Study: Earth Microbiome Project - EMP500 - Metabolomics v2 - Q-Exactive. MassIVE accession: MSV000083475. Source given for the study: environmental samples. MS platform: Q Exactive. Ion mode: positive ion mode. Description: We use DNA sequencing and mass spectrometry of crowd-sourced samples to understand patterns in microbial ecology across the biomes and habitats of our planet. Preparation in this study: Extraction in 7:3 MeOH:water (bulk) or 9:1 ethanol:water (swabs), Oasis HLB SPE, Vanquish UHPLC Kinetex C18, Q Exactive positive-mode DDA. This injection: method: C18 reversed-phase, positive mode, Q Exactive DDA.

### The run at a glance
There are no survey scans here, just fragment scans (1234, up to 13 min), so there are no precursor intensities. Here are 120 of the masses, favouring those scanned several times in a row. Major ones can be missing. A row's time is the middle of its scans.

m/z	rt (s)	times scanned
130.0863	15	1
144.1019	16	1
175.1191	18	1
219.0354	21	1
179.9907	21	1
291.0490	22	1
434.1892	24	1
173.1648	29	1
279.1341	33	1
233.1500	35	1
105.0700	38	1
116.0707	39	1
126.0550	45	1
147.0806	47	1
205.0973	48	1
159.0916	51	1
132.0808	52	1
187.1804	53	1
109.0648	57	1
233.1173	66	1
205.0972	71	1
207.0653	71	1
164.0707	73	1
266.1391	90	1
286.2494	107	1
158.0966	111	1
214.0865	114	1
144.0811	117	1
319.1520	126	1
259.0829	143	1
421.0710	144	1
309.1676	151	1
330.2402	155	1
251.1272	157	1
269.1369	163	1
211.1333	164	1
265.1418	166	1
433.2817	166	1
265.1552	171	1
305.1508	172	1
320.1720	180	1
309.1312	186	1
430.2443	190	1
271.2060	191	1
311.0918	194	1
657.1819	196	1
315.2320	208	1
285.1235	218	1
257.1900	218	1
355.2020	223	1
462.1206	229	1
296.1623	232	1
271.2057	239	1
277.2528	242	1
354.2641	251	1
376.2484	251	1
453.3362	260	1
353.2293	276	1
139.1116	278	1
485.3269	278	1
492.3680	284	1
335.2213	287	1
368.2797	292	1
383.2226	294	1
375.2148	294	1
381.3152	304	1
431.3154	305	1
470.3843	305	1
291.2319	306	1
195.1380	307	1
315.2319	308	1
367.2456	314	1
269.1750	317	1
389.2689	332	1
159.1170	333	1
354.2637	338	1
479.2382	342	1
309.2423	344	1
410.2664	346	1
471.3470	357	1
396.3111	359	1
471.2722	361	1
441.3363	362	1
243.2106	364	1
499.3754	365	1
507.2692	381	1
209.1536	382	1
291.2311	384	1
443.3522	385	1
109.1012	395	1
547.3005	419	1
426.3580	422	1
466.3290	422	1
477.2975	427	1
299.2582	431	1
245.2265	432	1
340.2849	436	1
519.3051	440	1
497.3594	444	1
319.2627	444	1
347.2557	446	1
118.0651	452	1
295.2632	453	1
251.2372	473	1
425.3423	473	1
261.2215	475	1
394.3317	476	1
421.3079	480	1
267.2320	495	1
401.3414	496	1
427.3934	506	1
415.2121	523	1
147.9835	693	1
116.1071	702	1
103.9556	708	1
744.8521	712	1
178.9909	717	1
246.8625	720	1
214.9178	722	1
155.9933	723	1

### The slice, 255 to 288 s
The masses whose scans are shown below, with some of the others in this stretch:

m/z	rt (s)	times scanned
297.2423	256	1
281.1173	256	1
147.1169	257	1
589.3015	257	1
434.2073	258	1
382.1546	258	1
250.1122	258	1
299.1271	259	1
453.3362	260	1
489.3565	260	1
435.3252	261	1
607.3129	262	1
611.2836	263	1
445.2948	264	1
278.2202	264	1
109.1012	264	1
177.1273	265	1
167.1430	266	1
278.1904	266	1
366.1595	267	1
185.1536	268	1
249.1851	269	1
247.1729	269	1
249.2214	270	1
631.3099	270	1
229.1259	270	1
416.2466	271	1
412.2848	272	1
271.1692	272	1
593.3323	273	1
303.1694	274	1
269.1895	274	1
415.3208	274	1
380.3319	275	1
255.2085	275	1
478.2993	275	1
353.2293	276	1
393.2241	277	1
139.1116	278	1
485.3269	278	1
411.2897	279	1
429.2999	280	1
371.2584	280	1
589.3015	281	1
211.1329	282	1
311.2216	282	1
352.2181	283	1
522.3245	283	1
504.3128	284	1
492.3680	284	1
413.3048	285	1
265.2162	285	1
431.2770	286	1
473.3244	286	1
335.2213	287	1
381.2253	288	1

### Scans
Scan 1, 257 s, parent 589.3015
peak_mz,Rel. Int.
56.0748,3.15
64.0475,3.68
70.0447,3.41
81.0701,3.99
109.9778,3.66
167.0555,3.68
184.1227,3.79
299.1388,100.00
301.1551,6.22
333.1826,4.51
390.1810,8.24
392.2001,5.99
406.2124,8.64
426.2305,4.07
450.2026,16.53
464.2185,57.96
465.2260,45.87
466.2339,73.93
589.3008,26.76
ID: Likely formula C33H40N4O6 ([M+H]+, ion C33H41N4O6+). Estimated probability 0.92.
Peak assignments: 299.1388 = C17H19N2O3+ | 301.1551 = C17H21N2O3+ | 390.1810 = C23H24N3O3+ (C10H17NO3 lost) | 392.2001 = C28H26NO+ (C5H15N3O5 lost) | 406.2124 = C24H28N3O3+ (C9H13NO3 lost) | 450.2026 = C25H28N3O5+ (C8H13NO lost) | 464.2185 = C26H30N3O5+ (C7H11NO lost) | 466.2339 = C26H32N3O5+ (C7H9NO lost) | 589.3008 = C33H41N4O6+ (precursor)

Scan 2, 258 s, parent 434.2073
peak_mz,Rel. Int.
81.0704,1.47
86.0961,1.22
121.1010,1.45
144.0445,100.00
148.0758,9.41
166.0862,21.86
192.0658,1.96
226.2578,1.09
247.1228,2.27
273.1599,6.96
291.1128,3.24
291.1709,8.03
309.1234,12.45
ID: Likely formula C25H27N3O4 ([M+H]+, ion C25H28N3O4+). Estimated probability 0.80.
Peak assignments: 144.0445 = C9H6NO+ | 148.0758 = C9H10NO+ | 166.0862 = C9H12NO2+ | 273.1599 = C16H21N2O2+ (C9H7NO2 lost) | 291.1709 = C16H23N2O3+ (C9H5NO lost) | 309.1234 = C18H17N2O3+ (C7H11NO lost)

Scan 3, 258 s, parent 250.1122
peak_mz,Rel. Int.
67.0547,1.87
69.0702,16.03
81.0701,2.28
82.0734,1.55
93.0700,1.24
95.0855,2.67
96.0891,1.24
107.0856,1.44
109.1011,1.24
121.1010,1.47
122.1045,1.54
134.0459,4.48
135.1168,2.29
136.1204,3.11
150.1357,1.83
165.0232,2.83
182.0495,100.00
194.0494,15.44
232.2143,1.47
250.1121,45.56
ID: The ion is C11H16N5S+. Estimated probability 0.99.
Peak assignments: 69.0702 = C5H9+ (C6H7N5S lost) | 134.0459 = C5H4N5+ (C6H12S lost) | 182.0495 = C6H8N5S+ (C5H8 lost) | 194.0494 = C7H8N5S+ (C4H8 lost) | 250.1121 = C11H16N5S+ (precursor)

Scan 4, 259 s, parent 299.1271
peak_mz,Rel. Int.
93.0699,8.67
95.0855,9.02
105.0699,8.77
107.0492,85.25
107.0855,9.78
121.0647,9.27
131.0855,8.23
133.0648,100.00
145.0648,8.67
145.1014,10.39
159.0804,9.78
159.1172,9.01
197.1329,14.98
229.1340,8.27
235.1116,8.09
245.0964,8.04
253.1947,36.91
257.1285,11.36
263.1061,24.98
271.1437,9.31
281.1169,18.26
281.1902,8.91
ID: [M+H]+ of C18H18O4, probably Enterolactone, O=C1OCC(Cc2cccc(O)c2)C1Cc1cccc(O)c1. Estimated probability 0.74.
Ranked candidates for C18H18O4 [M+H]+: Enterolactone, O=C1OCC(Cc2cccc(O)c2)C1Cc1cccc(O)c1: 0.74 | 4,5-bis[(3-hydroxyphenyl)methyl]oxolan-3-one, O=C1COC(Cc2cccc(O)c2)C1Cc1cccc(O)c1: 0.04 | something else: 0.22
Peak assignments: 93.0699 = C7H9+ | 95.0855 = C7H11+ | 105.0699 = C8H9+ (C10H10O4 lost) | 107.0492 = C7H7O+ (*Cc1cccc(O)c1) | 107.0855 = C8H11+ (C10H8O4 lost) | 121.0647 = C8H9O+ (C10H10O3 lost) | 131.0855 = C10H11+ (C8H8O4 lost) | 133.0648 = C9H9O+ (C9H10O3 lost) | 145.0648 = C10H9O+ (C8H10O3 lost) | 145.1014 = C11H13+ (C7H6O4 lost) | 159.0804 = C11H11O+ (C7H8O3 lost) | 159.1172 = C12H15+ (C6H4O4 lost) | 197.1329 = C15H17+ (C3H2O4 lost) | 235.1116 = C17H15O+ (CH2O2 + H2O lost) | 245.0964 = C18H13O+ (3 H2O lost) | 263.1061 = C18H15O2+ (2 H2O lost) | 281.1169 = C18H17O3+ (H2O lost)

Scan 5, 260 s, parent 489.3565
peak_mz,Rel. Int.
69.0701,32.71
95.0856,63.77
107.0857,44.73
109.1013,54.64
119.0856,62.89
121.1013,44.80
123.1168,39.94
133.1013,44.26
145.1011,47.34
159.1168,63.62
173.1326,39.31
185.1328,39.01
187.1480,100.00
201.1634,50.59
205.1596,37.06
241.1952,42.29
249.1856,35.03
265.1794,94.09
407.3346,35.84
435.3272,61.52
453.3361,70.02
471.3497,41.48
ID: The ion is C30H49O5+. Estimated probability 0.98. Class: Prenol lipids.
Peak assignments: 69.0701 = C5H9+ | 95.0856 = C7H11+ | 107.0857 = C8H11+ | 109.1013 = C8H13+ | 119.0856 = C9H11+ | 123.1168 = C9H15+ | 145.1011 = C11H13+ | 159.1168 = C12H15+ | 173.1326 = C13H17+ | 185.1328 = C14H17+ | 187.1480 = C14H19+ | 201.1634 = C15H21+ | 205.1596 = C14H21O+ | 241.1952 = C18H25+ | 249.1856 = C16H25O2+ | 265.1794 = C16H25O3+ | 435.3272 = C30H43O2+ (3 H2O lost) | 453.3361 = C30H45O3+ (2 H2O lost)

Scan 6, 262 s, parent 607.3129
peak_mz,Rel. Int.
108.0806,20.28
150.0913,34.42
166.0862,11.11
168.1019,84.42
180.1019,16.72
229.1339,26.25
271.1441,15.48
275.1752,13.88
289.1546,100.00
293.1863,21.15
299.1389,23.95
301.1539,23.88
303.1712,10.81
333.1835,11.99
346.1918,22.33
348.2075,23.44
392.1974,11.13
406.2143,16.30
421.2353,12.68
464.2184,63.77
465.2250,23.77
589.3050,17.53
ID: Best ion formula, uncertain: C33H43N4O7+. This scan alone may not settle the call. Estimated probability 0.86.
Peak assignments: 108.0806 = C7H10N+ | 150.0913 = C9H12NO+ | 166.0862 = C9H12NO2+ | 168.1019 = C9H14NO2+ | 180.1019 = C10H14NO2+ | 229.1339 = C14H17N2O+ | 271.1441 = C16H19N2O2+ | 275.1752 = C16H23N2O2+ | 289.1546 = C16H21N2O3+ | 293.1863 = C16H25N2O3+ | 299.1389 = C17H19N2O3+ | 301.1539 = C17H21N2O3+ | 303.1712 = C17H23N2O3+ | 333.1835 = C21H23N3O+• | 346.1918 = C22H24N3O+ | 348.2075 = C22H26N3O+ | 392.1974 = C23H26N3O3+ | 406.2143 = C26H30O4+• | 421.2353 = C25H31N3O3+• | 464.2184 = C26H30N3O5+ (C7H13NO2 lost) | 465.2250 = C26H31N3O5+•

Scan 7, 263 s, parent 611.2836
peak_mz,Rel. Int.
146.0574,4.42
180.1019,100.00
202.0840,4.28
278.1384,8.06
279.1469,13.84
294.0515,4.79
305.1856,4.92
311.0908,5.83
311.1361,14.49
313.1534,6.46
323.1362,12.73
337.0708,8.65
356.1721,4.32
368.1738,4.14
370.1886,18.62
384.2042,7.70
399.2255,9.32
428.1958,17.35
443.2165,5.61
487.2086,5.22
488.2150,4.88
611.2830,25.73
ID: Likely formula C33H40N4O6 ([M+Na]+, ion C33H40N4NaO6+). Estimated probability 0.89. Class: Tetrapyrroles and derivatives.
Ranked candidates for C33H40N4O6 [M+Na]+: CC=C1C(=Cc2[nH]c(C=C3N=C(CC4NC(=O)C(CC)=C4C)C(C)=C3CCC(=O)O)c(CCC(=O)O)c2C)NC(=O)C1C (in silico): 0.10 | something else: 0.90
Peak assignments: 146.0574 = C7H9NNaO+ | 180.1019 = C10H14NO2+ | 202.0840 = C10H13NNaO2+ | 278.1384 = C15H20NO4+ | 279.1469 = C16H20N2NaO+ | 294.0515 = C15H8N3O4+ | 305.1856 = C17H25N2O3+ | 311.1361 = C16H20N2NaO3+ | 313.1534 = C16H22N2NaO3+ | 323.1362 = C17H20N2NaO3+ | 368.1738 = C22H23N3NaO+ | 370.1886 = C22H25N3NaO+ | 384.2042 = C23H27N3NaO+ | 399.2255 = C21H32N2NaO4+ | 487.2086 = C28H32NaO6+ (C5H8N4 lost) | 488.2150 = C26H31N3NaO5+ (C7H9NO lost) | 611.2830 = C33H40N4NaO6+ (precursor)

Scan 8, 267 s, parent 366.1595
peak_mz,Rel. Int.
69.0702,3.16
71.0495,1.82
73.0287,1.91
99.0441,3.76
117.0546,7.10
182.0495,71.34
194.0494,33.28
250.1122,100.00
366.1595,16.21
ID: Likely formula C16H23N5O3S ([M+H]+, ion C16H24N5O3S+). Estimated probability 0.95. Class: Purine nucleosides.
Ranked candidates for C16H23N5O3S [M+H]+: CSc1nc(NCC=C(C)C)c2ncn(C3CC(O)C(CO)O3)c2n1 (in silico): 0.19 | something else: 0.81
Peak assignments: 117.0546 = C5H9O3+ | 182.0495 = C6H8N5S+ (C10H16O3 lost) | 194.0494 = C7H8N5S+ (C9H16O3 lost) | 250.1122 = C11H16N5S+ (C5H8O3 lost) | 366.1595 = C16H24N5O3S+ (precursor)

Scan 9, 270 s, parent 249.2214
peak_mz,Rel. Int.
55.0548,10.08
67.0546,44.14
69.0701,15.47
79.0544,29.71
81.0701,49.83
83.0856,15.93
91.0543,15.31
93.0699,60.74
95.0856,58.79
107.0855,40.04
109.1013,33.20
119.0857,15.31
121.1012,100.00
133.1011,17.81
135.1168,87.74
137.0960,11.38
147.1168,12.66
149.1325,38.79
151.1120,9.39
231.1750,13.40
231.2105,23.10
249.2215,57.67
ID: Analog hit: FA 18:4 | [M+H]+ | delta -27.9949 | -CO. That gives C17H28O ([M+H]+). Treat the relationship as a lead only.
Peak assignments: 55.0548 = C4H7+ (C13H22O lost) | 67.0546 = C5H7+ (C12H22O lost) | 69.0701 = C5H9+ (C12H20O lost) | 79.0544 = C6H7+ (C11H22O lost) | 81.0701 = C6H9+ (C11H20O lost) | 83.0856 = C6H11+ (C11H18O lost) | 91.0543 = C7H7+ (C10H22O lost) | 93.0699 = C7H9+ (C10H20O lost) | 95.0856 = C7H11+ (C10H18O lost) | 107.0855 = C8H11+ (C9H18O lost) | 109.1013 = C8H13+ (C9H16O lost) | 119.0857 = C9H11+ (C8H18O lost) | 147.1168 = C11H15+ (C6H14O lost) | 149.1325 = C11H17+ (C6H12O lost) | 151.1120 = C10H15O+ (C7H14 lost) | 231.2105 = C17H27+ (H2O lost) | 249.2215 = C17H29O+ (precursor)

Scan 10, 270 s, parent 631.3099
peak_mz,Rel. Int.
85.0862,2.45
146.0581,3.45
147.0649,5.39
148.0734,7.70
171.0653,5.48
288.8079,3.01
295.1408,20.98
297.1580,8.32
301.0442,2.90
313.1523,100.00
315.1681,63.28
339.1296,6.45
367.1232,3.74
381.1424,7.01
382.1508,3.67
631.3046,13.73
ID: Best ion formula, uncertain: C33H44N4NaO7+. Estimated probability 0.63.
Peak assignments: 148.0734 = C7H11NNaO+ | 171.0653 = C8H11O4+ | 295.1408 = C13H19N4O4+ | 297.1580 = C16H22N2NaO2+ | 313.1523 = C16H22N2NaO3+ | 315.1681 = C16H24N2NaO3+ | 339.1296 = C14H19N4O6+ | 381.1424 = C19H22N2NaO5+ | 631.3046 = C33H44N4NaO7+ (precursor)

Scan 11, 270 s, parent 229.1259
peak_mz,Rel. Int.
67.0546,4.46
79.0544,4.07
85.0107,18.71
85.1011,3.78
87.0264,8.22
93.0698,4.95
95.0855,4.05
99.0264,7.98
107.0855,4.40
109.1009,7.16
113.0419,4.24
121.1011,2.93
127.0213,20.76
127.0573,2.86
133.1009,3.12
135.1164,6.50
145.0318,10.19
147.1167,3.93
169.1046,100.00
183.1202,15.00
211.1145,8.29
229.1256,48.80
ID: The ion is C12H21O2S+. Estimated probability 1.00.
Peak assignments: 67.0546 = C5H7+ (C7H14O2S lost) | 79.0544 = C6H7+ (C6H14O2S lost) | 85.0107 = C4H5S+ (C8H16O2 lost) | 87.0264 = C4H7S+ (C8H14O2 lost) | 93.0698 = C7H9+ (C5H12O2S lost) | 95.0855 = C7H11+ (C5H10O2S lost) | 99.0264 = C5H7S+ (C7H14O2 lost) | 107.0855 = C8H11+ (C4H10O2S lost) | 109.1009 = C8H13+ (C4H8O2S lost) | 113.0419 = C6H9S+ (C6H12O2 lost) | 127.0213 = C6H7OS+ (C6H14O lost) | 145.0318 = C6H9O2S+ (C6H12 lost) | 169.1046 = C10H17S+ (C2H4O2 lost) | 183.1202 = C11H19S+ (CH2O2 lost) | 211.1145 = C12H19OS+ (H2O lost) | 229.1256 = C12H21O2S+ (precursor)

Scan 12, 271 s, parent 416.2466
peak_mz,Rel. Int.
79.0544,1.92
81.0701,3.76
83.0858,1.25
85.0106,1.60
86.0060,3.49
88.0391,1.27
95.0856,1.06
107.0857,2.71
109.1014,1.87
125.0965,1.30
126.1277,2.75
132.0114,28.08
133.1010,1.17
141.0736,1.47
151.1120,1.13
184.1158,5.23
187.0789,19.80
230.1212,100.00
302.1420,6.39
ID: Ion C21H38NO5S+; neutral C21H37NO5S, RDBE 4; structure open.
Peak assignments: 132.0114 = C4H6NO2S+ | 184.1158 = C10H18NS+ | 187.0789 = C9H15O2S+ | 230.1212 = C11H20NO2S+ (C10H18O3 lost) | 302.1420 = C14H24NO4S+ (C7H14O lost)

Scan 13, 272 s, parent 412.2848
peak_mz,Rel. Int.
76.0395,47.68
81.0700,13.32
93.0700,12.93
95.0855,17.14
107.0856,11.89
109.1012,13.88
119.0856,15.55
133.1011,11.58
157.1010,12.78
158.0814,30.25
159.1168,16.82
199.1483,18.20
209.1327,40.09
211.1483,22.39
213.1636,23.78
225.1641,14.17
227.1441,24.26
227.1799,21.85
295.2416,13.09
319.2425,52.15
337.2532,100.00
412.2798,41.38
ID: The ion is C26H38NO3+. Estimated probability 0.99.
Peak assignments: 76.0395 = C2H6NO2+ | 81.0700 = C6H9+ | 93.0700 = C7H9+ | 95.0855 = C7H11+ | 107.0856 = C8H11+ | 109.1012 = C8H13+ | 119.0856 = C9H11+ | 157.1010 = C12H13+ | 158.0814 = C7H12NO3+ | 159.1168 = C12H15+ | 199.1483 = C15H19+ | 209.1327 = C16H17+ | 211.1483 = C16H19+ | 213.1636 = C16H21+ (C10H17NO3 lost) | 225.1641 = C17H21+ (C9H17NO3 lost) | 227.1441 = C16H19O+ (C10H19NO2 lost) | 227.1799 = C17H23+ (C9H15NO3 lost) | 295.2416 = C22H31+ (C4H7NO3 lost) | 319.2425 = C24H31+ (C2H7NO3 lost) | 337.2532 = C24H33O+ (C2H5NO2 lost)

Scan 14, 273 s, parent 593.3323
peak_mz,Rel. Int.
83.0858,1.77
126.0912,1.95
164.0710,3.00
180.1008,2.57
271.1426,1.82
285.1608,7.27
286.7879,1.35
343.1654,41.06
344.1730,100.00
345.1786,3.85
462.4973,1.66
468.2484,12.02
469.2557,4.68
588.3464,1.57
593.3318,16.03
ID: Likely formula C33H44N4O6 ([M+H]+, ion C33H45N4O6+). Estimated probability 0.74.
Ranked candidates for C33H44N4O6 [M+H]+: CCC1=C(C)C(Cc2[nH]c(C=C3N=C(CC4NC(=O)C(C)C4CC)C(C)=C3CCC(=O)O)c(CCC(=O)O)c2C)NC1=O (in silico): 0.16 | something else: 0.84
Peak assignments: 285.1608 = C17H21N2O2+ | 343.1654 = C19H23N2O4+ | 344.1730 = C19H24N2O4+• | 468.2484 = C26H34N3O5+ (C7H11NO lost) | 593.3318 = C33H45N4O6+ (precursor)

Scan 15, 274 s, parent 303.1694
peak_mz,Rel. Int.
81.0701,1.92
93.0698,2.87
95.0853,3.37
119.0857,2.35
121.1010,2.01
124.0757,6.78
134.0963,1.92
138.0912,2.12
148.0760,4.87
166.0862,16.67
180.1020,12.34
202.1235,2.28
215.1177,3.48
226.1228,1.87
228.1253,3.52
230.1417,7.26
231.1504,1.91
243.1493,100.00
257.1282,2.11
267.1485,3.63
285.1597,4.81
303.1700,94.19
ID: [M+H]+ of C17H22N2O3; a weak lead is CCC1=C(C)C(=O)NC1=Cc1[nH]c(C)c(CCC(=O)O)c1C or something close to it. Estimated probability 0.51.
Ranked candidates for C17H22N2O3 [M+H]+: CCC1=C(C)C(=O)NC1=Cc1[nH]c(C)c(CCC(=O)O)c1C: 0.29 | CCC1=C(CC)C(=Cc2[nH]cc(CCC(=O)O)c2C)NC1=O: 0.05 | CCC1=C(C)C(=O)NC1=Cc1cc(C)c(CCCC(=O)O)[nH]1: 0.04 | something else: 0.62
Peak assignments: 124.0757 = C7H10NO+ (C10H13NO2 lost) | 148.0760 = C9H10NO+ (C8H13NO2 lost) | 166.0862 = C9H12NO2+ (C8H11NO lost) | 180.1020 = C10H14NO2+ (C7H9NO lost) | 243.1493 = C15H19N2O+ (C2H4O2 lost) | 285.1597 = C17H21N2O2+ (H2O lost) | 303.1700 = C17H23N2O3+ (precursor)

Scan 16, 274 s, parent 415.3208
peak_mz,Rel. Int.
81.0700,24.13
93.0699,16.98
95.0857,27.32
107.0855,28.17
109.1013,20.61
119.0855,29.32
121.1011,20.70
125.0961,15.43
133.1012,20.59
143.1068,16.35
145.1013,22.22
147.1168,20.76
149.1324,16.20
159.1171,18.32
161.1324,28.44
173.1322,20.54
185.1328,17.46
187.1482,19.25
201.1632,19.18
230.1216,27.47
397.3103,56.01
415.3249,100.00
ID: Level 3: related to the [M+H-2H2O]+ ion of Muricholic acid, CC(CCC(=O)O)C1CCC2C3C(O)C(O)C4CC(O)CCC4(C)C3CCC12C, with +C3H6 (+42.0470 Da). That gives C27H43O3+. The link is tentative.
Peak assignments: 81.0700 = C6H9+ | 93.0699 = C7H9+ | 95.0857 = C7H11+ | 107.0855 = C8H11+ | 109.1013 = C8H13+ | 119.0855 = C9H11+ | 143.1068 = C8H15O2+ | 145.1013 = C11H13+ | 147.1168 = C11H15+ | 149.1324 = C11H17+ | 159.1171 = C12H15+ | 161.1324 = C12H17+ | 173.1322 = C13H17+ | 185.1328 = C14H17+ | 187.1482 = C14H19+ | 201.1632 = C15H21+ | 397.3103 = C27H41O2+ (H2O lost) | 415.3249 = C27H43O3+ (precursor)

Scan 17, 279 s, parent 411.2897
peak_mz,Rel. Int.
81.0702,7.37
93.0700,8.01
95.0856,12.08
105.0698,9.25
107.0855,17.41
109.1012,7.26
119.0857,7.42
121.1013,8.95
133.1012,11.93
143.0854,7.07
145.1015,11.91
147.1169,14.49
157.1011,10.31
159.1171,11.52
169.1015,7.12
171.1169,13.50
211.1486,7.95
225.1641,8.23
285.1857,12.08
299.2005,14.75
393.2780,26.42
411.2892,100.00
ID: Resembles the [M+H-H2O]+ spectrum of Iloprost (CC#CCC(C)C(O)C=CC1C(O)CC2CC(=CCCCC(=O)O)CC21, m/z 343.2268); the precursor differs by +C5H8. That gives C27H39O3+. The scaffold is a hypothesis.
Peak assignments: 81.0702 = C6H9+ | 93.0700 = C7H9+ | 95.0856 = C7H11+ | 105.0698 = C8H9+ | 107.0855 = C8H11+ | 109.1012 = C8H13+ | 119.0857 = C9H11+ | 143.0854 = C11H11+ | 145.1015 = C11H13+ | 147.1169 = C11H15+ | 157.1011 = C12H13+ | 159.1171 = C12H15+ | 169.1015 = C13H13+ | 171.1169 = C13H15+ | 211.1486 = C16H19+ | 225.1641 = C17H21+ (C10H18O3 lost) | 285.1857 = C19H25O2+ (C8H14O lost) | 393.2780 = C27H37O2+ (H2O lost) | 411.2892 = C27H39O3+ (precursor)

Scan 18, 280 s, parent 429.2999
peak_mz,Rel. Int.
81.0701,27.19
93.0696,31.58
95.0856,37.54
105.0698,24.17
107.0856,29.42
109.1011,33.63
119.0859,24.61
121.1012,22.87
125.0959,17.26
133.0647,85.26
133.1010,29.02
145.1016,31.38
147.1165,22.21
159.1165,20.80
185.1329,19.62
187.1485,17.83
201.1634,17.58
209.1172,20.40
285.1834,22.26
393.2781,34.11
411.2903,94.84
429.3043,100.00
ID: Losses from the precursor: H2O to 411.2903, 2 H2O to 393.2781. Small ions: 159.1165 C12H15+, 147.1165 C11H15+, 145.1016 C11H13+, 125.0959 C8H13O+, 119.0859 C9H11+, 109.1011 C8H13+, 107.0856 C8H11+, 105.0698 C8H9+, 95.0856 C7H11+, 93.0696 C7H9+, 81.0701 C6H9+. No formula scored well. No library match.

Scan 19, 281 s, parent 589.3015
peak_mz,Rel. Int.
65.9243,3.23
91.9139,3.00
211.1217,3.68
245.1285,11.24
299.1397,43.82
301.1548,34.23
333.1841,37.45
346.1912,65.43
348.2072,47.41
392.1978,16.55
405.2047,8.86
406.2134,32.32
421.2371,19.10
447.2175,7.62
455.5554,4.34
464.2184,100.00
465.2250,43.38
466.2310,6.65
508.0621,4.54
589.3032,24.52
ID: Likely formula C33H40N4O6 ([M+H]+, ion C33H41N4O6+). Estimated probability 0.83.
Ranked candidates for C33H40N4O6 [M+H]+: CC=C1C(=CC2=NC(=Cc3[nH]c(CC4NC(=O)C(CC)=C4C)c(C)c3CCC(=O)O)C(CCC(=O)O)=C2C)NC(=O)C1C (in silico): 0.10 | something else: 0.90
Peak assignments: 245.1285 = C14H17N2O2+ | 299.1397 = C17H19N2O3+ | 301.1548 = C17H21N2O3+ | 333.1841 = C23H25O2+ | 346.1912 = C22H24N3O+ | 348.2072 = C22H26N3O+ | 392.1978 = C23H26N3O3+ (C10H15NO3 lost) | 406.2134 = C24H28N3O3+ (C9H13NO3 lost) | 421.2371 = C27H33O4+ (C6H8N4O2 lost) | 447.2175 = C28H31O5+ (C5H10N4O lost) | 464.2184 = C26H30N3O5+ (C7H11NO lost) | 465.2250 = C26H31N3O5+• | 589.3032 = C33H41N4O6+ (precursor)

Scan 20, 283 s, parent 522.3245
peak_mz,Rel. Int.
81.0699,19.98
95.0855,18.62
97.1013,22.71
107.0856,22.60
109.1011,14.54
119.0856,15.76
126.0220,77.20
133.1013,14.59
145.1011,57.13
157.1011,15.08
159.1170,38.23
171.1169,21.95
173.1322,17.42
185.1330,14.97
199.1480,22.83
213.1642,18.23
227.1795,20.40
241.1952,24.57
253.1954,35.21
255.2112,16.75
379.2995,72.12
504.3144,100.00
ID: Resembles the [M+H-2H2O]+ spectrum of Taurocholic acid (CC(CCC(O)=NCCS(=O)(=O)O)C1CCC2C3C(O)CC4CC(O)CCC4(C)C3CC(O)C12C, m/z 480.2778); the precursor differs by +C3H6. Ion formula C29H48NO5S+. The formula is firmer than the structure.
Peak assignments: 81.0699 = C6H9+ | 95.0855 = C7H11+ | 107.0856 = C8H11+ | 109.1011 = C8H13+ | 119.0856 = C9H11+ | 126.0220 = C2H8NO3S+ | 145.1011 = C11H13+ | 157.1011 = C12H13+ | 159.1170 = C12H15+ | 171.1169 = C13H15+ | 173.1322 = C13H17+ | 185.1330 = C14H17+ | 199.1480 = C15H19+ | 213.1642 = C16H21+ | 227.1795 = C17H23+ | 241.1952 = C18H25+ | 253.1954 = C19H25+ | 255.2112 = C19H27+ | 379.2995 = C27H39O+ | 504.3144 = C29H46NO4S+ (H2O lost)

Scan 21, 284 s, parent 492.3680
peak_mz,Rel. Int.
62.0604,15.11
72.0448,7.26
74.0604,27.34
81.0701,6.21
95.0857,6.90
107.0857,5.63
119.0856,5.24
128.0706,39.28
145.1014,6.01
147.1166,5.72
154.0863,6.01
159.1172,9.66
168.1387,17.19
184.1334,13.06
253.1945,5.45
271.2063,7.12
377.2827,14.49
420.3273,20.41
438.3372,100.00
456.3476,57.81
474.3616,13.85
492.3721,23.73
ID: The ion is C29H50NO5+. Estimated probability 0.99. Class: Steroids and steroid derivatives.
Peak assignments: 62.0604 = C2H8NO+ | 72.0448 = C3H6NO+ | 74.0604 = C3H8NO+ | 81.0701 = C6H9+ | 95.0857 = C7H11+ | 107.0857 = C8H11+ | 119.0856 = C9H11+ | 128.0706 = C6H10NO2+ | 145.1014 = C11H13+ | 147.1166 = C11H15+ | 154.0863 = C8H12NO2+ | 159.1172 = C12H15+ | 168.1387 = C10H18NO+ | 184.1334 = C10H18NO2+ | 253.1945 = C19H25+ | 271.2063 = C19H27O+ | 420.3273 = C29H42NO+ | 438.3372 = C29H44NO2+ (3 H2O lost) | 456.3476 = C29H46NO3+ (2 H2O lost) | 492.3721 = C29H50NO5+ (precursor)

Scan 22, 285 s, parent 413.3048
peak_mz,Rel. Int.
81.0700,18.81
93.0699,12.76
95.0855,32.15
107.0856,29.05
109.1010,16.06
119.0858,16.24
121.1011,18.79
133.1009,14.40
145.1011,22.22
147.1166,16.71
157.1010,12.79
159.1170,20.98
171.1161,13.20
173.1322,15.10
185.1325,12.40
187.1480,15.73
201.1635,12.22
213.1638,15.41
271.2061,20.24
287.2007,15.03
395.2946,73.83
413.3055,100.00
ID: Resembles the [M+H-H2O]+ spectrum of 9-acetyl-17-hydroxy-10,14-dimethyl-20-oxahexacyclo[11.9.0.0<2,10>.0<4,9>.0<14, 19>.0<19,21>]docosane (CC(=O)C12CCCCC1CC1C3CC4OC45CC(O)CCC5(C)C3CCC12C, m/z 369.2788); the precursor differs by +C2H4O. Ion formula C27H41O3+. The formula is firmer than the structure.
Peak assignments: 81.0700 = C6H9+ | 93.0699 = C7H9+ | 95.0855 = C7H11+ | 107.0856 = C8H11+ | 109.1010 = C8H13+ | 119.0858 = C9H11+ | 145.1011 = C11H13+ | 147.1166 = C11H15+ | 157.1010 = C12H13+ | 159.1170 = C12H15+ | 171.1161 = C13H15+ | 173.1322 = C13H17+ | 185.1325 = C14H17+ | 187.1480 = C14H19+ | 201.1635 = C15H21+ | 213.1638 = C16H21+ | 271.2061 = C19H27O+ (C8H14O2 lost) | 395.2946 = C27H39O2+ (H2O lost) | 413.3055 = C27H41O3+ (precursor)

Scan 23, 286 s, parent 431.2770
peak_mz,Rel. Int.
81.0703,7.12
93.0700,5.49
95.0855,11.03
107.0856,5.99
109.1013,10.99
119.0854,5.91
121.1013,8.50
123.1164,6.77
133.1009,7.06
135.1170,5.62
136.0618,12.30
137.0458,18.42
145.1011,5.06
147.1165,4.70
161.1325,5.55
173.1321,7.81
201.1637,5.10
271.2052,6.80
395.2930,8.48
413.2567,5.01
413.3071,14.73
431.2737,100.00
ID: Small ions: 173.1321 C13H17+, 161.1325 C12H17+, 147.1165 C11H15+, 145.1011 C11H13+, 137.0458 C5H5N4O+, 136.0618 C5H6N5+, 119.0854 C9H11+, 109.1013 C8H13+, 107.0856 C8H11+, 95.0855 C7H11+, 93.0700 C7H9+, 81.0703 C6H9+. No formula scored well. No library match.

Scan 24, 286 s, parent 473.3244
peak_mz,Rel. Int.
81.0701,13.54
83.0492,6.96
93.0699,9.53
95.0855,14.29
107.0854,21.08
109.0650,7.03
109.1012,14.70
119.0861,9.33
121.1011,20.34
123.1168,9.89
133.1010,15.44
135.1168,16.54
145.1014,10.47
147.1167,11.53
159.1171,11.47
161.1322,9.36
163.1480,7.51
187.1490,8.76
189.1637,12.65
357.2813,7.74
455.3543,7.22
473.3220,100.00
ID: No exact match. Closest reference: alisol A 24-acetate, CC(=O)OC(C(O)CC(C)C1=C2CC(O)C3C4(C)CCC(=O)C(C)(C)C4CCC3(C)C2(C)CC1)C(C)(C)O ([M+H-H2O]+ 515.3731), shifted by -42.0470 (-C3H6). Ion formula C29H45O5+. The scaffold is a hypothesis.
Peak assignments: 81.0701 = C6H9+ | 83.0492 = C5H7O+ | 93.0699 = C7H9+ | 95.0855 = C7H11+ | 107.0854 = C8H11+ | 109.0650 = C7H9O+ | 109.1012 = C8H13+ | 119.0861 = C9H11+ | 123.1168 = C9H15+ | 145.1014 = C11H13+ | 147.1167 = C11H15+ | 159.1171 = C12H15+ | 161.1322 = C12H17+ | 187.1490 = C14H19+ | 189.1637 = C14H21+ | 473.3220 = C29H45O5+ (precursor)

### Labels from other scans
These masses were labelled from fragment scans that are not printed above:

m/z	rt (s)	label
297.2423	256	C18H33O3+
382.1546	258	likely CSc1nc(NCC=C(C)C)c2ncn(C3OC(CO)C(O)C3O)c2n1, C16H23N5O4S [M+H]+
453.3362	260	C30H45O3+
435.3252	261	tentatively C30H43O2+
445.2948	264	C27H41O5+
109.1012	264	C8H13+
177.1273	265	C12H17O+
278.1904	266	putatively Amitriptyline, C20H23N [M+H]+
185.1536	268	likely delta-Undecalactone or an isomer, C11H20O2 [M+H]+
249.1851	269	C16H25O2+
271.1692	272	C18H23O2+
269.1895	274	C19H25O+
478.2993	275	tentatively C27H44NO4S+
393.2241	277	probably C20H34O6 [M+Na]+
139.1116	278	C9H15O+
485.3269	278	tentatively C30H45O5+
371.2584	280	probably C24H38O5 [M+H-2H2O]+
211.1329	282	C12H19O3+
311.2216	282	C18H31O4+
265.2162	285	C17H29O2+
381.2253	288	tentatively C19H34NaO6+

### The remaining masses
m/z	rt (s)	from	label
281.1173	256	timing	probably [M+H-H2O]+ of the molecule that gives 299.1271 (likely Enterolactone)
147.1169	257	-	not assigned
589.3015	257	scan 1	probably C33H40N4O6 [M+H]+
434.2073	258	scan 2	probably C25H27N3O4 [M+H]+
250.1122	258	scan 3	C11H16N5S+
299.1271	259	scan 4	likely Enterolactone, C18H18O4 [M+H]+
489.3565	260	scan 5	C30H49O5+
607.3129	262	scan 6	tentatively C33H43N4O7+
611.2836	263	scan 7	probably C33H40N4O6 [M+Na]+
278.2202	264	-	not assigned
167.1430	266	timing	probably [M+H-H2O]+ of the molecule that gives 185.1536 (likely delta-Undecalactone or an isomer)
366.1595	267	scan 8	probably C16H23N5O3S [M+H]+
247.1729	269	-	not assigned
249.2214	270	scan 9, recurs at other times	probably C17H28O [M+H]+ (perhaps background, or a peak's tail)
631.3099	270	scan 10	tentatively C33H44N4NaO7+
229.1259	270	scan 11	C12H21O2S+
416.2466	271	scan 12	C21H38NO5S+
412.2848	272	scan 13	C26H38NO3+
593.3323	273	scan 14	probably C33H44N4O6 [M+H]+
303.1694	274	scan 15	tentatively CCC1=C(C)C(=O)NC1=Cc1[nH]c(C)c(CCC(=O)O)c1C or an isomer, C17H22N2O3 [M+H]+
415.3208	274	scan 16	C27H43O3+
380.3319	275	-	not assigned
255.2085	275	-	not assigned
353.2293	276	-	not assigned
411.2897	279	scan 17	C27H39O3+
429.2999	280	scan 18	not assigned
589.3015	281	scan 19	probably C33H40N4O6 [M+H]+
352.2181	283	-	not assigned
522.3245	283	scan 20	C29H48NO5S+
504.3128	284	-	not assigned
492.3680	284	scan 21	C29H50NO5+
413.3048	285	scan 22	C27H41O3+
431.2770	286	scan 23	not assigned
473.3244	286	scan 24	C29H45O5+
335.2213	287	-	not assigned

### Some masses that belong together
- At 259 s, 2 masses probably come from one molecule, likely Enterolactone (C18H18O4): 299.1271 [M+H]+ and 281.1173 [M+H-H2O]+.
- At 268 s, 2 masses probably come from one molecule, likely delta-Undecalactone or an isomer (C11H20O2): 185.1536 [M+H]+ and 167.1430 [M+H-H2O]+.